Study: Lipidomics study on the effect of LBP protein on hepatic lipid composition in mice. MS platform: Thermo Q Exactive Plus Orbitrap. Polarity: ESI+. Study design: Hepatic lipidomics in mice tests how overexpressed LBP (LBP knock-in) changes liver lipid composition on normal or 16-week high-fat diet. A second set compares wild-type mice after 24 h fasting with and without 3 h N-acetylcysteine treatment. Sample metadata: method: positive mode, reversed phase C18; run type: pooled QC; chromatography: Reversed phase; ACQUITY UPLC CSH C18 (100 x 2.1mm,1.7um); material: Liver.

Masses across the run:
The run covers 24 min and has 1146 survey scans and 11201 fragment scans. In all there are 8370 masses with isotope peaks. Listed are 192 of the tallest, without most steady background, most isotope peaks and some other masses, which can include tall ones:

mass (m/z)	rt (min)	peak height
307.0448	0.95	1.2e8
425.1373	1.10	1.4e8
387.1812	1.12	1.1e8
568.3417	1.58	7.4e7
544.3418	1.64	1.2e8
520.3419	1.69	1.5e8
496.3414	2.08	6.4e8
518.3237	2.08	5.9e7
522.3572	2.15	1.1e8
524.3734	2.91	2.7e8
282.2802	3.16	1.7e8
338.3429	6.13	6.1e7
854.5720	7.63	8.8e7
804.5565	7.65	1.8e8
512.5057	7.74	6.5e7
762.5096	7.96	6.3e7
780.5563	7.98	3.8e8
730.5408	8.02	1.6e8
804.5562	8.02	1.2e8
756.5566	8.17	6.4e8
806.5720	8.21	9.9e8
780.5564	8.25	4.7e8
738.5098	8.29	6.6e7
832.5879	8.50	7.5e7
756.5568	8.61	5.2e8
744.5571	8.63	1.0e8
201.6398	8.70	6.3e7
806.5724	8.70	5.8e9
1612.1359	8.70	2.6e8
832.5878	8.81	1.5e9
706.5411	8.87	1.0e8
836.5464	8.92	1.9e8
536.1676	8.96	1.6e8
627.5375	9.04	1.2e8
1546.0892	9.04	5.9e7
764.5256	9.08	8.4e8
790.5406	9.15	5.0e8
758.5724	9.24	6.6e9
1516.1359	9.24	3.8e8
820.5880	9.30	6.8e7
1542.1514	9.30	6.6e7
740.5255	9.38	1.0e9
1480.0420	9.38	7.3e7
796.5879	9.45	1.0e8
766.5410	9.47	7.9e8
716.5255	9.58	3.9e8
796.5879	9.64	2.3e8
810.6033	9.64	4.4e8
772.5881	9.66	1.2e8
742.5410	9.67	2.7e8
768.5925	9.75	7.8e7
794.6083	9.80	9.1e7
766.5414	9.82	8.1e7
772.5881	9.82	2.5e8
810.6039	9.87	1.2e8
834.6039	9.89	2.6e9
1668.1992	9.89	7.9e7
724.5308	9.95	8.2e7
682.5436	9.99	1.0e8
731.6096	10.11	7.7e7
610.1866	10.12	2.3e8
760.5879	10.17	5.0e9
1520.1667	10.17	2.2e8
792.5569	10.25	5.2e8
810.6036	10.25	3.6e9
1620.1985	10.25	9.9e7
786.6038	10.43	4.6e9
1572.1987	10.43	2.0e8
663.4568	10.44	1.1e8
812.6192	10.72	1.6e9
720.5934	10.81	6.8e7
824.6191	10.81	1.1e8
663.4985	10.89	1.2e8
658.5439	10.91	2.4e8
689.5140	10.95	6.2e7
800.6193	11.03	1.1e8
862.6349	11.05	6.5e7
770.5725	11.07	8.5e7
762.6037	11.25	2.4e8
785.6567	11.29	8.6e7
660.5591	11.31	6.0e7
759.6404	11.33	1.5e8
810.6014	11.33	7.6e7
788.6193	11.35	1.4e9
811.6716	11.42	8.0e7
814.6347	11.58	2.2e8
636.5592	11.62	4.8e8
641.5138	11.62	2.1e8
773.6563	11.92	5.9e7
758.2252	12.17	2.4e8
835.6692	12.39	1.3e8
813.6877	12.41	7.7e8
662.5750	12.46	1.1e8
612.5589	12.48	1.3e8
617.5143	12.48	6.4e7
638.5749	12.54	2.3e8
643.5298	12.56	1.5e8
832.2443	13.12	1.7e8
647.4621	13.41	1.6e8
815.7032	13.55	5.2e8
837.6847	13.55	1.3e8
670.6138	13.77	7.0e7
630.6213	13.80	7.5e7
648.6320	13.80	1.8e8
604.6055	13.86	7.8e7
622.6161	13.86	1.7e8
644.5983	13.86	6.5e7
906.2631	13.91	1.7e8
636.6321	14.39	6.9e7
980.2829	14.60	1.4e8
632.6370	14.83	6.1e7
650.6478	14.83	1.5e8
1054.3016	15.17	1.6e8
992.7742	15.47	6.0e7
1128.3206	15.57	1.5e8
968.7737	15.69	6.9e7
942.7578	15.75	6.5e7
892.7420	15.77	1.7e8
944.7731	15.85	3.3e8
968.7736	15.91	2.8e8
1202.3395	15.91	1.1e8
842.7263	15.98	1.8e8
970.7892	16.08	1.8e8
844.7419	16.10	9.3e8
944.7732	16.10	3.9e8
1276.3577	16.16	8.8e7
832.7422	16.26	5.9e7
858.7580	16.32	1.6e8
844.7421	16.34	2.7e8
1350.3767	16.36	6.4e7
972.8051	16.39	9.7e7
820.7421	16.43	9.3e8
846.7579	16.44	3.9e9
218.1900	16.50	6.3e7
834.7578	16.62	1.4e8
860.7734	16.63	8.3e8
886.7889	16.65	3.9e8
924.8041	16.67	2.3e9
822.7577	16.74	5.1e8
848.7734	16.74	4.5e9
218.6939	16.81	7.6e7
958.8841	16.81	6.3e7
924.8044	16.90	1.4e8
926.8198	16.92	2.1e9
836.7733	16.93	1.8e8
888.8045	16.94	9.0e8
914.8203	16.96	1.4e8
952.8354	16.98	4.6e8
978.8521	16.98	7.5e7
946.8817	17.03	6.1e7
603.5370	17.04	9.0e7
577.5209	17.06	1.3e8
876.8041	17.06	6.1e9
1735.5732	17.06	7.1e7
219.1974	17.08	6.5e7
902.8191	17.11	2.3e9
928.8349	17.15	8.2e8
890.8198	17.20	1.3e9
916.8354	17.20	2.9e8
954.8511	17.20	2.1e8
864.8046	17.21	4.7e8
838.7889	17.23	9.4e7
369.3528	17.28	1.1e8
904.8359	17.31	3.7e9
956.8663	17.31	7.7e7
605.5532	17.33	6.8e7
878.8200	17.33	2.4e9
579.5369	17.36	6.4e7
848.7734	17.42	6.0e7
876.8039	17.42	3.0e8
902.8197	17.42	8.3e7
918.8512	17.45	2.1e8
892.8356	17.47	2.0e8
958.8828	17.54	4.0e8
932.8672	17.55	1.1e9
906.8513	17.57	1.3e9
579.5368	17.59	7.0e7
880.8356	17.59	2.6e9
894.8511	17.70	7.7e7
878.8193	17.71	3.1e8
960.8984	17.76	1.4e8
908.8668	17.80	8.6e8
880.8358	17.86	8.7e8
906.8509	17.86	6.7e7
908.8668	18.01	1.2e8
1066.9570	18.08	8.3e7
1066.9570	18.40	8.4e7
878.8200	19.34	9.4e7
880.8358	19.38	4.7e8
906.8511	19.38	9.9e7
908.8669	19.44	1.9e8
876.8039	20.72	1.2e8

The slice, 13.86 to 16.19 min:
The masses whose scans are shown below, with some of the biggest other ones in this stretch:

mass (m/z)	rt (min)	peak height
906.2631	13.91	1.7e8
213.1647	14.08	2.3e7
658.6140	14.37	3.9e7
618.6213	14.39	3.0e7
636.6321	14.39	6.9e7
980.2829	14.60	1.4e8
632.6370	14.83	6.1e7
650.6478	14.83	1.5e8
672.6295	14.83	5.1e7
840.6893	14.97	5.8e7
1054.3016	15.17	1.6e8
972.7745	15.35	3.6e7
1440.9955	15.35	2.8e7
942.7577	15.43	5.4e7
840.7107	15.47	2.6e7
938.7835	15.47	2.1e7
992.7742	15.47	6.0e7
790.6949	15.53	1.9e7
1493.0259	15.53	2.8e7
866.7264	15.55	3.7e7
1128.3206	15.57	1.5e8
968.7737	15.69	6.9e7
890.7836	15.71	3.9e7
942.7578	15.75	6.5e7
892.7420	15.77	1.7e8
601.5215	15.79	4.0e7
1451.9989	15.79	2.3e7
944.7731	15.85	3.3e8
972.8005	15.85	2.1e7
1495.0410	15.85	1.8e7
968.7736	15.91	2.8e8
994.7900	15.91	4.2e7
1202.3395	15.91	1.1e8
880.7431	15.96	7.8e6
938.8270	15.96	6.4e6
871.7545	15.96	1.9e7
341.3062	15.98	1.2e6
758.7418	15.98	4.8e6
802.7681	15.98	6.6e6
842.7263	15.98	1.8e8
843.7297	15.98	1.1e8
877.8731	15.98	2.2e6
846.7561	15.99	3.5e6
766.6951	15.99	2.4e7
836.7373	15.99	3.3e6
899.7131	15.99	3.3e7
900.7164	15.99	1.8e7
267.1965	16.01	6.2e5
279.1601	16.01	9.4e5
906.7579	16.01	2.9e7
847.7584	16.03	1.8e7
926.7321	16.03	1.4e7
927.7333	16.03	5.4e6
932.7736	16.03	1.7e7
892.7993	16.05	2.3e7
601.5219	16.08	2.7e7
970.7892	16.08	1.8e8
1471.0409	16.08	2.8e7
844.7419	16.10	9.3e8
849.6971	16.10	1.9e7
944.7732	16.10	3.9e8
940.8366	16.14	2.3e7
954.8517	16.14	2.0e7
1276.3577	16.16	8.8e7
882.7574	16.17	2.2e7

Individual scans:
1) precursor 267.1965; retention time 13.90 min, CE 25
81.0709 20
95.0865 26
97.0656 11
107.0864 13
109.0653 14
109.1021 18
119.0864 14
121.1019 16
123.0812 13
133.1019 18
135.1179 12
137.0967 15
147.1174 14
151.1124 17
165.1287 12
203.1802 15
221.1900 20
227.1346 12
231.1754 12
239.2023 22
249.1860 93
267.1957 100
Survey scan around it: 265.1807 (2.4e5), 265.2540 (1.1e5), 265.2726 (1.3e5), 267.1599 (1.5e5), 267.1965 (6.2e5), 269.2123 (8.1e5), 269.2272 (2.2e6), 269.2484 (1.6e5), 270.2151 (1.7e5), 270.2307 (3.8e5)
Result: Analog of FA 18:2;O; mass difference -30.0470, -C2H6. So [M+H]+ of C16H26O3. Treat the relationship as a lead only.
Assigned peaks: 81.0709 C6H9+; 95.0865 C7H11+; 97.0656 C6H9O+; 107.0864 C8H11+; 109.0653 C7H9O+; 109.1021 C8H13+; 119.0864 C9H11+; 121.1019 C9H13+; 123.0812 C8H11O+; 133.1019 C10H13+; 135.1179 C10H15+; 137.0967 C9H13O+; 147.1174 C11H15+; 151.1124 C10H15O+; 165.1287 C11H17O+; 203.1802 C15H23+ (CH2O2 + H2O lost); 231.1754 C16H23O+ (2 H2O lost); 249.1860 C16H25O2+ (H2O lost); 267.1957 precursor

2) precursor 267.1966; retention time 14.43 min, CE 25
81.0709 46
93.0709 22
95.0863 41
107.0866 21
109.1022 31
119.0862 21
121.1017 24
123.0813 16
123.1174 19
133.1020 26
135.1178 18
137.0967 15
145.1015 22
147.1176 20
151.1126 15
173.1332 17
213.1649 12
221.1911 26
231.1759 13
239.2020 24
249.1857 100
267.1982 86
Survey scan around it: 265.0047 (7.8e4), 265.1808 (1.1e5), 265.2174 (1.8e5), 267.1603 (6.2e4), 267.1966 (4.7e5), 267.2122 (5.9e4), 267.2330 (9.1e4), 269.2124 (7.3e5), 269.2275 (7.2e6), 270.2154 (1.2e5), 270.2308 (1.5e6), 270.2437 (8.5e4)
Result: Ion formula C16H27O3+; adduct and structure open. Estimated probability 1.00.
Assigned peaks: 81.0709 C6H9+; 93.0709 C7H9+; 95.0863 C7H11+; 107.0866 C8H11+; 109.1022 C8H13+; 119.0862 C9H11+; 121.1017 C9H13+; 123.0813 C8H11O+; 123.1174 C9H15+; 133.1020 C10H13+; 135.1178 C10H15+; 137.0967 C9H13O+; 145.1015 C11H13+; 147.1176 C11H15+; 151.1126 C10H15O+; 173.1332 C13H17+; 213.1649 C16H21+ (3 H2O lost); 221.1911 C15H25O+ (CH2O2 lost); 231.1759 C16H23O+ (2 H2O lost); 239.2020 C15H27O2+ (CO lost); 267.1982 precursor

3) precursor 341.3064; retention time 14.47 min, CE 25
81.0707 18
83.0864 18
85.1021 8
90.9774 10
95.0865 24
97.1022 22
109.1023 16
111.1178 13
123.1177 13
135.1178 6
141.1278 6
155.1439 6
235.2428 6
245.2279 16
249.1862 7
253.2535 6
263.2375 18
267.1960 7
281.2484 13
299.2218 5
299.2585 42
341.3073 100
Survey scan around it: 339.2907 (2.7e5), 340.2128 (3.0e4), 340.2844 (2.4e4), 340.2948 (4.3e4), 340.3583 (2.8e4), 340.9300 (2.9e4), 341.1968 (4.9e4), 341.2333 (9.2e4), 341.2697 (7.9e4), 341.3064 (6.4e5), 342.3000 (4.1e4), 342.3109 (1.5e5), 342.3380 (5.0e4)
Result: Ion formula C21H41O3+; adduct and structure open. May be an in-source fragment. Estimated probability 0.99.
Assigned peaks: 81.0707 C6H9+; 83.0864 C6H11+; 85.1021 C6H13+; 95.0865 C7H11+; 97.1022 C7H13+; 109.1023 C8H13+; 111.1178 C8H15+; 123.1177 C9H15+; 135.1178 C10H15+; 141.1278 C9H17O+; 155.1439 C10H19O+; 245.2279 C18H29+; 341.3073 precursor

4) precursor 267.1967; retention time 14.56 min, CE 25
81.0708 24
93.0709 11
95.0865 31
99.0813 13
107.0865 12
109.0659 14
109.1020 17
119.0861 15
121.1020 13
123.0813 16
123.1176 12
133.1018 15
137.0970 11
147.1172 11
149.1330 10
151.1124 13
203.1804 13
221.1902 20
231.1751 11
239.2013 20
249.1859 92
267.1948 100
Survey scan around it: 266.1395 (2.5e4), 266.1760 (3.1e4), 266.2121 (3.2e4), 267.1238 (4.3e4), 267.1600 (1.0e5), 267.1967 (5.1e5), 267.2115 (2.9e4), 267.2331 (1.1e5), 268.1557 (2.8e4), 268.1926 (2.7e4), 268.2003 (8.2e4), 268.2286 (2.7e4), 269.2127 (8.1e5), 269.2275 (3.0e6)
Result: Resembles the [M+H]+ spectrum of FA 18:2;O (m/z 297.2424); the precursor differs by -C2H6. That gives C16H26O3 ([M+H]+). The scaffold is a hypothesis.
Assigned peaks: 81.0708 C6H9+; 93.0709 C7H9+; 95.0865 C7H11+; 99.0813 C6H11O+; 107.0865 C8H11+; 109.0659 C7H9O+; 109.1020 C8H13+; 119.0861 C9H11+; 121.1020 C9H13+; 123.0813 C8H11O+; 123.1176 C9H15+; 133.1018 C10H13+; 137.0970 C9H13O+; 147.1172 C11H15+; 149.1330 C11H17+; 151.1124 C10H15O+; 203.1804 C15H23+ (CH2O2 + H2O lost); 249.1859 C16H25O2+ (H2O lost); 267.1948 precursor

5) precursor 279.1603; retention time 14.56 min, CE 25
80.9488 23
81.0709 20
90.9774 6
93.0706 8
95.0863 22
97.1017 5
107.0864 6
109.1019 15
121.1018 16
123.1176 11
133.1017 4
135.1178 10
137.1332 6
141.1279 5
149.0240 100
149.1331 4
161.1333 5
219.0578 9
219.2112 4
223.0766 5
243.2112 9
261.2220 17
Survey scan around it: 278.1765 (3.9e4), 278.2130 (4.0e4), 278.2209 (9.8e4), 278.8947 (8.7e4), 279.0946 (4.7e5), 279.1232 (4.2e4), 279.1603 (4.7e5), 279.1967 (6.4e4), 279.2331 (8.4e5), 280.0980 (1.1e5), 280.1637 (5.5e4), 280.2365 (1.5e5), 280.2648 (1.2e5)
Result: Likely formula C16H22O4 ([M+H]+, ion C16H23O4+). Estimated probability 1.00. Class: Benzene and substituted derivatives.
Assigned peaks: 81.0709 C6H9+; 93.0706 C7H9+; 95.0863 C7H11+; 97.1017 C7H13+; 107.0864 C8H11+; 109.1019 C8H13+; 121.1018 C9H13+; 123.1176 C9H15+; 133.1017 C10H13+; 135.1178 C10H15+; 137.1332 C10H17+; 141.1279 C9H17O+; 149.0240 C8H5O3+; 149.1331 C11H17+; 161.1333 C12H17+

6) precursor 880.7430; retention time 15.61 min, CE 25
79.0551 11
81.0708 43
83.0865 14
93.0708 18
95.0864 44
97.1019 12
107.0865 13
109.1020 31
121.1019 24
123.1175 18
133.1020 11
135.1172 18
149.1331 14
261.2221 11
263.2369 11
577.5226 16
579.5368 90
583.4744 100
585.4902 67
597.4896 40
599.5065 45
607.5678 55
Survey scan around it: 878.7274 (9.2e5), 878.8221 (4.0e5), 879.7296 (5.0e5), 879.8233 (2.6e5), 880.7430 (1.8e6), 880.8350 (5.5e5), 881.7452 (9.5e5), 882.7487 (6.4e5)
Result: [M+NH4]+ of TG 53:7, C56H94O6 (rule-based lipid annotation). Sum composition; the individual chains are not resolved.
Assigned peaks: 79.0551 C6H7+; 81.0708 C6H9+; 83.0865 C6H11+; 93.0708 C7H9+; 95.0864 C7H11+; 97.1019 C7H13+; 107.0865 C8H11+; 109.1020 C8H13+; 121.1019 C9H13+; 123.1175 C9H15+; 133.1020 C10H13+; 135.1172 C10H15+; 149.1331 C11H17+; 577.5226 C37H69O4+; 579.5368 C37H71O4+; 583.4744 C38H63O4+; 585.4902 C38H65O4+; 599.5065 C39H67O4+

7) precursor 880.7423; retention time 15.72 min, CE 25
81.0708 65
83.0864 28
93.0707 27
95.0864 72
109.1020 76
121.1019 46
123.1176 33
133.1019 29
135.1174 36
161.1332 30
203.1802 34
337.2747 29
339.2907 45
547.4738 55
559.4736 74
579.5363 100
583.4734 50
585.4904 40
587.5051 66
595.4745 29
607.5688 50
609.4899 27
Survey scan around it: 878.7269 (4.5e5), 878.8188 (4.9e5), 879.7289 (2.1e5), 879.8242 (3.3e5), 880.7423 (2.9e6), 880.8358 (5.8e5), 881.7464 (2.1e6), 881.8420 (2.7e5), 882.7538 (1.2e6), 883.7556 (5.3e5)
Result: [M+NH4]+ of TG 53:7, C56H94O6 (rule-based lipid annotation).
Assigned peaks: 81.0708 C6H9+; 83.0864 C6H11+; 93.0707 C7H9+; 95.0864 C7H11+; 109.1020 C8H13+; 121.1019 C9H13+; 123.1176 C9H15+; 133.1019 C10H13+; 135.1174 C10H15+; 161.1332 C12H17+; 203.1802 C15H23+; 339.2907 C21H39O3+; 585.4904 C38H65O4+; 595.4745 C39H63O4+; 607.5688 C39H75O4+; 609.4899 C40H65O4+

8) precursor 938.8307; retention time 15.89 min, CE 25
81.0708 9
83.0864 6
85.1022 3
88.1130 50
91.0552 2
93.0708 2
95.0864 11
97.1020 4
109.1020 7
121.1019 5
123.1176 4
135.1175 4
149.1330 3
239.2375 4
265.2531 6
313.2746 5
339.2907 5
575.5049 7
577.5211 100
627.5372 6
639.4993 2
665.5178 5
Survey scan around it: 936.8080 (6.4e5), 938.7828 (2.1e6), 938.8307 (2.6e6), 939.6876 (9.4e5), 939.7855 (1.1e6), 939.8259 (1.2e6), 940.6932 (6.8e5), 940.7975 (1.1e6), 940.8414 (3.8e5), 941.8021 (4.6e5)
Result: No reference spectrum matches. No formula scored well. Fragments with one fitting formula: 109.1020 C8H13+, 95.0864 C7H11+, 88.1130 C5H14N+, 83.0864 C6H11+, 81.0708 C6H9+.

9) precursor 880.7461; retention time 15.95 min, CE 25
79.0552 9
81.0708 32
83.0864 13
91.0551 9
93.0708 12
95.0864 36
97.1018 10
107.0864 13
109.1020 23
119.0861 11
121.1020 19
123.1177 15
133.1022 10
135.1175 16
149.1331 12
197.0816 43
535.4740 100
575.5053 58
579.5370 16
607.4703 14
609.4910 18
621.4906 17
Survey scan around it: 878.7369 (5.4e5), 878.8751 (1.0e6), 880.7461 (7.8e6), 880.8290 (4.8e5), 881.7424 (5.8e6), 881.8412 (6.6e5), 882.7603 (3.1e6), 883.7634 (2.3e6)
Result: [M+NH4]+ of TG 53:7, C56H94O6 (rule-based lipid annotation).
Assigned peaks: 79.0552 C6H7+; 81.0708 C6H9+; 83.0864 C6H11+; 91.0551 C7H7+; 93.0708 C7H9+; 95.0864 C7H11+; 97.1018 C7H13+; 107.0864 C8H11+; 109.1020 C8H13+; 119.0861 C9H11+; 121.1020 C9H13+; 123.1177 C9H15+; 133.1022 C10H13+; 135.1175 C10H15+; 149.1331 C11H17+; 197.0816 C10H13O4+; 535.4740 C34H63O4+; 579.5370 C37H71O4+; 609.4910 C40H65O4+; 621.4906 C41H65O4+

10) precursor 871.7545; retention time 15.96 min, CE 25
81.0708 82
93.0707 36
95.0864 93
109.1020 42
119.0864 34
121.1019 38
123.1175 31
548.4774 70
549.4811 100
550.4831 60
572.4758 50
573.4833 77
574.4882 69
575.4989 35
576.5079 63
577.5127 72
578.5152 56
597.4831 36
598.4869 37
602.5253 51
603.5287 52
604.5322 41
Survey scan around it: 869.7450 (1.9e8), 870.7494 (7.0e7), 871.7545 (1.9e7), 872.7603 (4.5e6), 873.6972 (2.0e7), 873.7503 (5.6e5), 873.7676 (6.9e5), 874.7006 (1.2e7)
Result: Ion formula C54H99N2O6+; adduct and structure open. Another ion of the same compound would help confirm this. Estimated probability 0.93.
Assigned peaks: 81.0708 C6H9+; 93.0707 C7H9+; 95.0864 C7H11+; 109.1020 C8H13+; 119.0864 C9H11+; 121.1019 C9H13+; 123.1175 C9H15+; 549.4811 C34H63NO4+•; 574.4882 C36H64NO4+; 577.5127 C36H67NO4+•; 598.4869 C38H64NO4+; 603.5287 C38H69NO4+•; 604.5322 C38H70NO4+

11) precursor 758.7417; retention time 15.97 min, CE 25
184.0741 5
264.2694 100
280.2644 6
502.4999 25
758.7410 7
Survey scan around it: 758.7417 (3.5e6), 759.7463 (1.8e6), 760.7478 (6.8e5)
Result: Tentative composition C50H96NO3+. Another ion of the same compound would help confirm this.

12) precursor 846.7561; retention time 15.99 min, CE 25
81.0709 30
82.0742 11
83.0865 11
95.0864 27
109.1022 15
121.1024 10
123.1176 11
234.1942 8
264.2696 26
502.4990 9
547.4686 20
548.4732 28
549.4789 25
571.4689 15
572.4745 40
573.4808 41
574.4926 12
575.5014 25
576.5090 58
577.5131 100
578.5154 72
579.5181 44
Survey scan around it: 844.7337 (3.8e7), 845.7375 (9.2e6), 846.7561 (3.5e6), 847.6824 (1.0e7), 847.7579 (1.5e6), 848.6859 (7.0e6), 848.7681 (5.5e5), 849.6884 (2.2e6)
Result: Ion formula C53H100NO6+; adduct and structure open. Estimated probability 0.94. Class: Glycerolipids.
Assigned peaks: 81.0709 C6H9+; 83.0865 C6H11+; 95.0864 C7H11+; 109.1022 C8H13+; 121.1024 C9H13+; 123.1176 C9H15+; 264.2696 C18H34N+; 548.4732 C34H62NO4+; 549.4789 C34H63NO4+•; 573.4808 C36H63NO4+•; 577.5131 C36H67NO4+•

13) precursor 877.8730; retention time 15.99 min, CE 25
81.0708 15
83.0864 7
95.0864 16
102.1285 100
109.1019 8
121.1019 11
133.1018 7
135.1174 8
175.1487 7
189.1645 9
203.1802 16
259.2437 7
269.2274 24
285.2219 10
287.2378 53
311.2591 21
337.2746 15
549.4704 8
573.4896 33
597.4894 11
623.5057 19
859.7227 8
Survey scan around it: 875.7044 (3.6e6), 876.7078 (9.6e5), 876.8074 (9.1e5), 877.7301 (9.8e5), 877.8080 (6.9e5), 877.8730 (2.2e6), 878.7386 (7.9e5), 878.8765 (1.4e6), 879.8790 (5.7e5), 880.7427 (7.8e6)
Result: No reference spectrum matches. No formula scored well. Fragments with one fitting formula: 135.1174 C10H15+, 133.1018 C10H13+, 121.1019 C9H13+, 109.1019 C8H13+, 102.1285 C6H16N+, 95.0864 C7H11+, 83.0864 C6H11+, 81.0708 C6H9+.

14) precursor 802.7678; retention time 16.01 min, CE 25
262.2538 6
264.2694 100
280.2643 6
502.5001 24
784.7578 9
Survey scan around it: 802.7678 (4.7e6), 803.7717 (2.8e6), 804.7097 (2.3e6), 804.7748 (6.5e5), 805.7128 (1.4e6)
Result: Likely formula C52H99NO4 ([M+H]+, ion C52H100NO4+).

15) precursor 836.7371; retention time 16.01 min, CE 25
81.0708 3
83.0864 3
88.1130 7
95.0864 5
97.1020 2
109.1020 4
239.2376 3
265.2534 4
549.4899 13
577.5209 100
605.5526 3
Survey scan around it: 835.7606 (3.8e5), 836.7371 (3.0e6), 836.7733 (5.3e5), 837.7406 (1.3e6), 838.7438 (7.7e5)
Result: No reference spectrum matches. No formula scored well. Fragments with one fitting formula: 95.0864 C7H11+, 88.1130 C5H14N+.

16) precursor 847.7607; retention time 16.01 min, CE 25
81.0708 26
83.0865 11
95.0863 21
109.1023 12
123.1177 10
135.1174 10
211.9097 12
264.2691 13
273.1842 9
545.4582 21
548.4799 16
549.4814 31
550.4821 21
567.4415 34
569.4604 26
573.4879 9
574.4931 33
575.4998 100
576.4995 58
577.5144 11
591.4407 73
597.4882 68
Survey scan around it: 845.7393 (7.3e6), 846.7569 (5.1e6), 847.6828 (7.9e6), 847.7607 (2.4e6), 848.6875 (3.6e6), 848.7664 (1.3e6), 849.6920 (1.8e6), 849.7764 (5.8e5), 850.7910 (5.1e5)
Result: Ion formula C53H100NO6+; adduct and structure open. The selected precursor is its M+1 isotope peak. The spectrum may be mixed.

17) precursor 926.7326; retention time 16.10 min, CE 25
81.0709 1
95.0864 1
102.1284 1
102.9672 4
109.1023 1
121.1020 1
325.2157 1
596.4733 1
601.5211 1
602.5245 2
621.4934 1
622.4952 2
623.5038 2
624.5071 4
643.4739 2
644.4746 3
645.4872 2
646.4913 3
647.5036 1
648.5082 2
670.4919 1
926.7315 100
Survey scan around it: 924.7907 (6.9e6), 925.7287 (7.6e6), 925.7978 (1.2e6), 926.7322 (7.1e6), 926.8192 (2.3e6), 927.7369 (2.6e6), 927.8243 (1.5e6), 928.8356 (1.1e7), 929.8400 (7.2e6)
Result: Tentative composition C59H98NaO6+. The selected precursor is its M+1 isotope peak.

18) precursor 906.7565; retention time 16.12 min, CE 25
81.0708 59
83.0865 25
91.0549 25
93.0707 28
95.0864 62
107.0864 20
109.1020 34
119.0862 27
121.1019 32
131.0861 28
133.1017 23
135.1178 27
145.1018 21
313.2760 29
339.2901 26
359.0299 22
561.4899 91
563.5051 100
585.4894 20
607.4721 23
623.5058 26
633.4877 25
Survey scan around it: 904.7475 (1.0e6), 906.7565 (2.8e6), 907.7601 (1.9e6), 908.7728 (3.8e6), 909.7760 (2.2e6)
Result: Tentative composition C58H100NO6+. Estimated probability 0.86. Class: Glycerolipids.
Assigned peaks: 81.0708 C6H9+; 83.0865 C6H11+; 91.0549 C7H7+; 93.0707 C7H9+; 95.0864 C7H11+; 107.0864 C8H11+; 109.1020 C8H13+; 119.0862 C9H11+; 121.1019 C9H13+; 131.0861 C10H11+; 133.1017 C10H13+; 135.1178 C10H15+; 145.1018 C11H13+; 313.2760 C19H37O3+; 561.4899 C36H65O4+; 623.5058 C41H67O4+

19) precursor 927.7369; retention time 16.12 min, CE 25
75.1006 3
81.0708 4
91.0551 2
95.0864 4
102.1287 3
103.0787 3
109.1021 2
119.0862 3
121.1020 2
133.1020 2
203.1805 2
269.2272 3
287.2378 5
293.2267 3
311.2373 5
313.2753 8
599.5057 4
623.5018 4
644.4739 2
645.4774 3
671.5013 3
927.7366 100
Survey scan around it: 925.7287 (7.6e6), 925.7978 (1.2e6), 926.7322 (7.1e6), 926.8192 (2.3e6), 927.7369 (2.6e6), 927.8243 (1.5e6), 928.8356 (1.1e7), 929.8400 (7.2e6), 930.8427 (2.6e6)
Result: Tentative composition C59H98NaO6+.

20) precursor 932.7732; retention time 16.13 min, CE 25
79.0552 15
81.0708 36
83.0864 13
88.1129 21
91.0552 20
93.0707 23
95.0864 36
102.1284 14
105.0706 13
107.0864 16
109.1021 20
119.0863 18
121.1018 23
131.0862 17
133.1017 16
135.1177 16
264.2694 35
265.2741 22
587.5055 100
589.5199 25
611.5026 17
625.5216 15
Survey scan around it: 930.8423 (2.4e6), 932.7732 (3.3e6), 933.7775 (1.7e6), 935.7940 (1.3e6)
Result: Ion formula C60H102NO6+; adduct and structure open. Estimated probability 0.99. Class: Glycerolipids.
Assigned peaks: 79.0552 C6H7+; 81.0708 C6H9+; 83.0864 C6H11+; 91.0552 C7H7+; 93.0707 C7H9+; 95.0864 C7H11+; 105.0706 C8H9+; 107.0864 C8H11+; 109.1021 C8H13+; 119.0863 C9H11+; 121.1018 C9H13+; 131.0862 C10H11+; 133.1017 C10H13+; 135.1177 C10H15+; 587.5055 C38H67O4+; 625.5216 C41H69O4+

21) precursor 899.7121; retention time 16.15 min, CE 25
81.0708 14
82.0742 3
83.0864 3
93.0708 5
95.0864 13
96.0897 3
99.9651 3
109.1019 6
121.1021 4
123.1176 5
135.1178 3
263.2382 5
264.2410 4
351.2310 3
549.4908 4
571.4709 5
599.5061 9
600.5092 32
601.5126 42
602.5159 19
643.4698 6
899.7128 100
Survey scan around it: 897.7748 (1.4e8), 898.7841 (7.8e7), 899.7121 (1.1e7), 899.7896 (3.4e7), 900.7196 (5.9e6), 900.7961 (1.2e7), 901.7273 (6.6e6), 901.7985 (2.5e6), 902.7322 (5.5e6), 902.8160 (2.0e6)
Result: Tentative composition C57H96NaO6+. A better scan would help confirm this. The spectrum may be mixed.

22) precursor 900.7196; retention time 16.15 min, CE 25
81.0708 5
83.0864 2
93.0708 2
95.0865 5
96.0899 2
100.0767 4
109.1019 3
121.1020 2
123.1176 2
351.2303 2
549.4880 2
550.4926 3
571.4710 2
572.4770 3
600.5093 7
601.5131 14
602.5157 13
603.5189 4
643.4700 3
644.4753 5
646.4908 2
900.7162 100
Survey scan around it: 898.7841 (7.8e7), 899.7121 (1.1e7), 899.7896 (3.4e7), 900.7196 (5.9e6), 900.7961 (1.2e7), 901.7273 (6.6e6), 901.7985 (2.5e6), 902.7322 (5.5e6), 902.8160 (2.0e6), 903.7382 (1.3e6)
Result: Tentative composition C57H96NaO6+. The selected precursor is its M+1 isotope peak. The spectrum may be mixed.

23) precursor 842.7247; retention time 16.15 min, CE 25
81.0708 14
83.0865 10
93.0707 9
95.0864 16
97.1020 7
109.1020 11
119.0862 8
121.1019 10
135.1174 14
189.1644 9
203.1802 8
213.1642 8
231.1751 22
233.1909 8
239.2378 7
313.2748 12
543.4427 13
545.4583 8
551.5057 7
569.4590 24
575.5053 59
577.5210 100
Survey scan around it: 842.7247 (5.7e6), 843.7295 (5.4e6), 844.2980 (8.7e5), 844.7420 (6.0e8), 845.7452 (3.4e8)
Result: [M+NH4]+ of TG 50:5, C53H92O6 (rule-based lipid annotation). Only the total of carbons and double bonds is known.
Assigned peaks: 81.0708 C6H9+; 83.0865 C6H11+; 93.0707 C7H9+; 95.0864 C7H11+; 97.1020 C7H13+; 109.1020 C8H13+; 119.0862 C9H11+; 121.1019 C9H13+; 135.1174 C10H15+; 189.1644 C14H21+; 203.1802 C15H23+; 233.1909 C16H25O+; 239.2378 C16H31O+; 313.2748 C19H37O3+; 543.4427 C35H59O4+; 551.5057 C35H67O4+; 569.4590 C37H61O4+

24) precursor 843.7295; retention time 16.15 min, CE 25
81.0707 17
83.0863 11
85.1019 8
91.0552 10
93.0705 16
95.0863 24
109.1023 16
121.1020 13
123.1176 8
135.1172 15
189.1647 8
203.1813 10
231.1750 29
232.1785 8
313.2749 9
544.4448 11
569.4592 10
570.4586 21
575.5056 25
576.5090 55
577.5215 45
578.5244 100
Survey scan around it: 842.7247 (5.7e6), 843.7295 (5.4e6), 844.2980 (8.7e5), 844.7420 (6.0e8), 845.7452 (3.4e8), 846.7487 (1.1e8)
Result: Ion formula C53H96NO6+; adduct and structure open. The selected precursor is its M+1 isotope peak. Estimated probability 0.94.

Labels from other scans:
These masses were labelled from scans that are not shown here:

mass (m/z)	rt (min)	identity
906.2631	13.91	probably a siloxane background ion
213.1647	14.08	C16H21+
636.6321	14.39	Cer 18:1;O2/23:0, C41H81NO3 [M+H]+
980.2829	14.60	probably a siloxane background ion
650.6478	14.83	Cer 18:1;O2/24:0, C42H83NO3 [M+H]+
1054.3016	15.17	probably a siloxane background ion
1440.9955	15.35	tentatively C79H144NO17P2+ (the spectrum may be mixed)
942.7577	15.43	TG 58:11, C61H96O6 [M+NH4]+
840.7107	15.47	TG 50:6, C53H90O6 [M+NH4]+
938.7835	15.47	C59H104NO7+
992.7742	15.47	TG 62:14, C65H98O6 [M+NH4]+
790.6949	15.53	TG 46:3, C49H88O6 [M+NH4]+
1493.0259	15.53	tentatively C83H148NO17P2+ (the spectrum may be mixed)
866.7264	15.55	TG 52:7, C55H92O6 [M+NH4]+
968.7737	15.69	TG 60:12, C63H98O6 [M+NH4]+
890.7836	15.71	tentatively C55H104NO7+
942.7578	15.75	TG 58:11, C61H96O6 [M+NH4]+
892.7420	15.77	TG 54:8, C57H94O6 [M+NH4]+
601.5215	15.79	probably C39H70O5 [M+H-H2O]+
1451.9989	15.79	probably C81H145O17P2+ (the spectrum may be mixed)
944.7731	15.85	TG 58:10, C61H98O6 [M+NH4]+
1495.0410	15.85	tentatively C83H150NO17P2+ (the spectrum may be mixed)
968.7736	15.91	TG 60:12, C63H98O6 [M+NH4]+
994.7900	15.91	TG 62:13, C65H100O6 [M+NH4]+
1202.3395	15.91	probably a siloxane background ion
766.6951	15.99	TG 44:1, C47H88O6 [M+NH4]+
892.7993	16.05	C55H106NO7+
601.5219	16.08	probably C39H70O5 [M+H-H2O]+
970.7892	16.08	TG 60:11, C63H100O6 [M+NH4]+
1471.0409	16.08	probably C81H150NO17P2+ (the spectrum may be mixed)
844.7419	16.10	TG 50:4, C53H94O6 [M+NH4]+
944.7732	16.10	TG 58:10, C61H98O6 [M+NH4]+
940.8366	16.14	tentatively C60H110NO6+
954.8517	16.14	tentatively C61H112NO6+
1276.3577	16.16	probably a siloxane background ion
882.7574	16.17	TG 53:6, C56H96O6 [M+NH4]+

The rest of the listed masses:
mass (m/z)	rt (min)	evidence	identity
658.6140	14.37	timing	probably [M+Na]+ of the molecule that gives 636.6321 (Cer 18:1;O2/23:0)
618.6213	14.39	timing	probably [M+H-H2O]+ of the molecule that gives 636.6321 (Cer 18:1;O2/23:0)
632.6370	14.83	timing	probably [M+H-H2O]+ of the molecule that gives 650.6478 (Cer 18:1;O2/24:0)
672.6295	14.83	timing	probably [M+Na]+ of the molecule that gives 650.6478 (Cer 18:1;O2/24:0)
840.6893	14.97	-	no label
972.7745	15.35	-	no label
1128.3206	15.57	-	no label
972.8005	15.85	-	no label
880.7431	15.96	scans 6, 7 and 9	TG 53:7, C56H94O6 [M+NH4]+
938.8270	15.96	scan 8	no label
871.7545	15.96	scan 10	probably C54H99N2O6+
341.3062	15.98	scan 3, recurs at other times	C21H41O3+ (perhaps background, or a peak's tail)
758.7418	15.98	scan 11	tentatively C50H96NO3+
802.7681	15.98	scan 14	probably C52H99NO4 [M+H]+
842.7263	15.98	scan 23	TG 50:5, C53H92O6 [M+NH4]+
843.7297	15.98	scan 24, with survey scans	probably an isotope peak of 842.7263
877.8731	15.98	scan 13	no label
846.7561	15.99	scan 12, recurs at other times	C53H100NO6+ (perhaps background, or a peak's tail)
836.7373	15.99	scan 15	no label
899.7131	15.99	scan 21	tentatively C57H96NaO6+ (the spectrum may be mixed)
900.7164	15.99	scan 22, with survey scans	probably an isotope peak of 899.7131
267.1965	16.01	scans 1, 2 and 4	probably C16H26O3 [M+H]+
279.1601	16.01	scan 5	probably C16H22O4 [M+H]+
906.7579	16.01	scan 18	tentatively C58H100NO6+
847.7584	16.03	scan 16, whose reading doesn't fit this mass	no label
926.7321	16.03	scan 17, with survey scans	probably an isotope peak of 925.7287
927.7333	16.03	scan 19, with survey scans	probably an isotope peak of 925.7287
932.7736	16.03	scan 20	C60H102NO6+
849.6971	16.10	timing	probably [M+Na]+ of the molecule that gives 844.7419 (TG 50:4)

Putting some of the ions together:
- At 14.39 min, 3 masses probably come from one molecule, Cer 18:1;O2/23:0 (C41H81NO3): 636.6321 [M+H]+, 658.6140 [M+Na]+ and 618.6213 [M+H-H2O]+.
- At 14.83 min, 3 masses probably come from one molecule, Cer 18:1;O2/24:0 (C42H83NO3): 650.6478 [M+H]+, 672.6295 [M+Na]+ and 632.6370 [M+H-H2O]+.
- At 16.10 min, 2 masses probably come from one molecule, TG 50:4 (C53H94O6): 844.7419 [M+NH4]+ and 849.6971 [M+Na]+.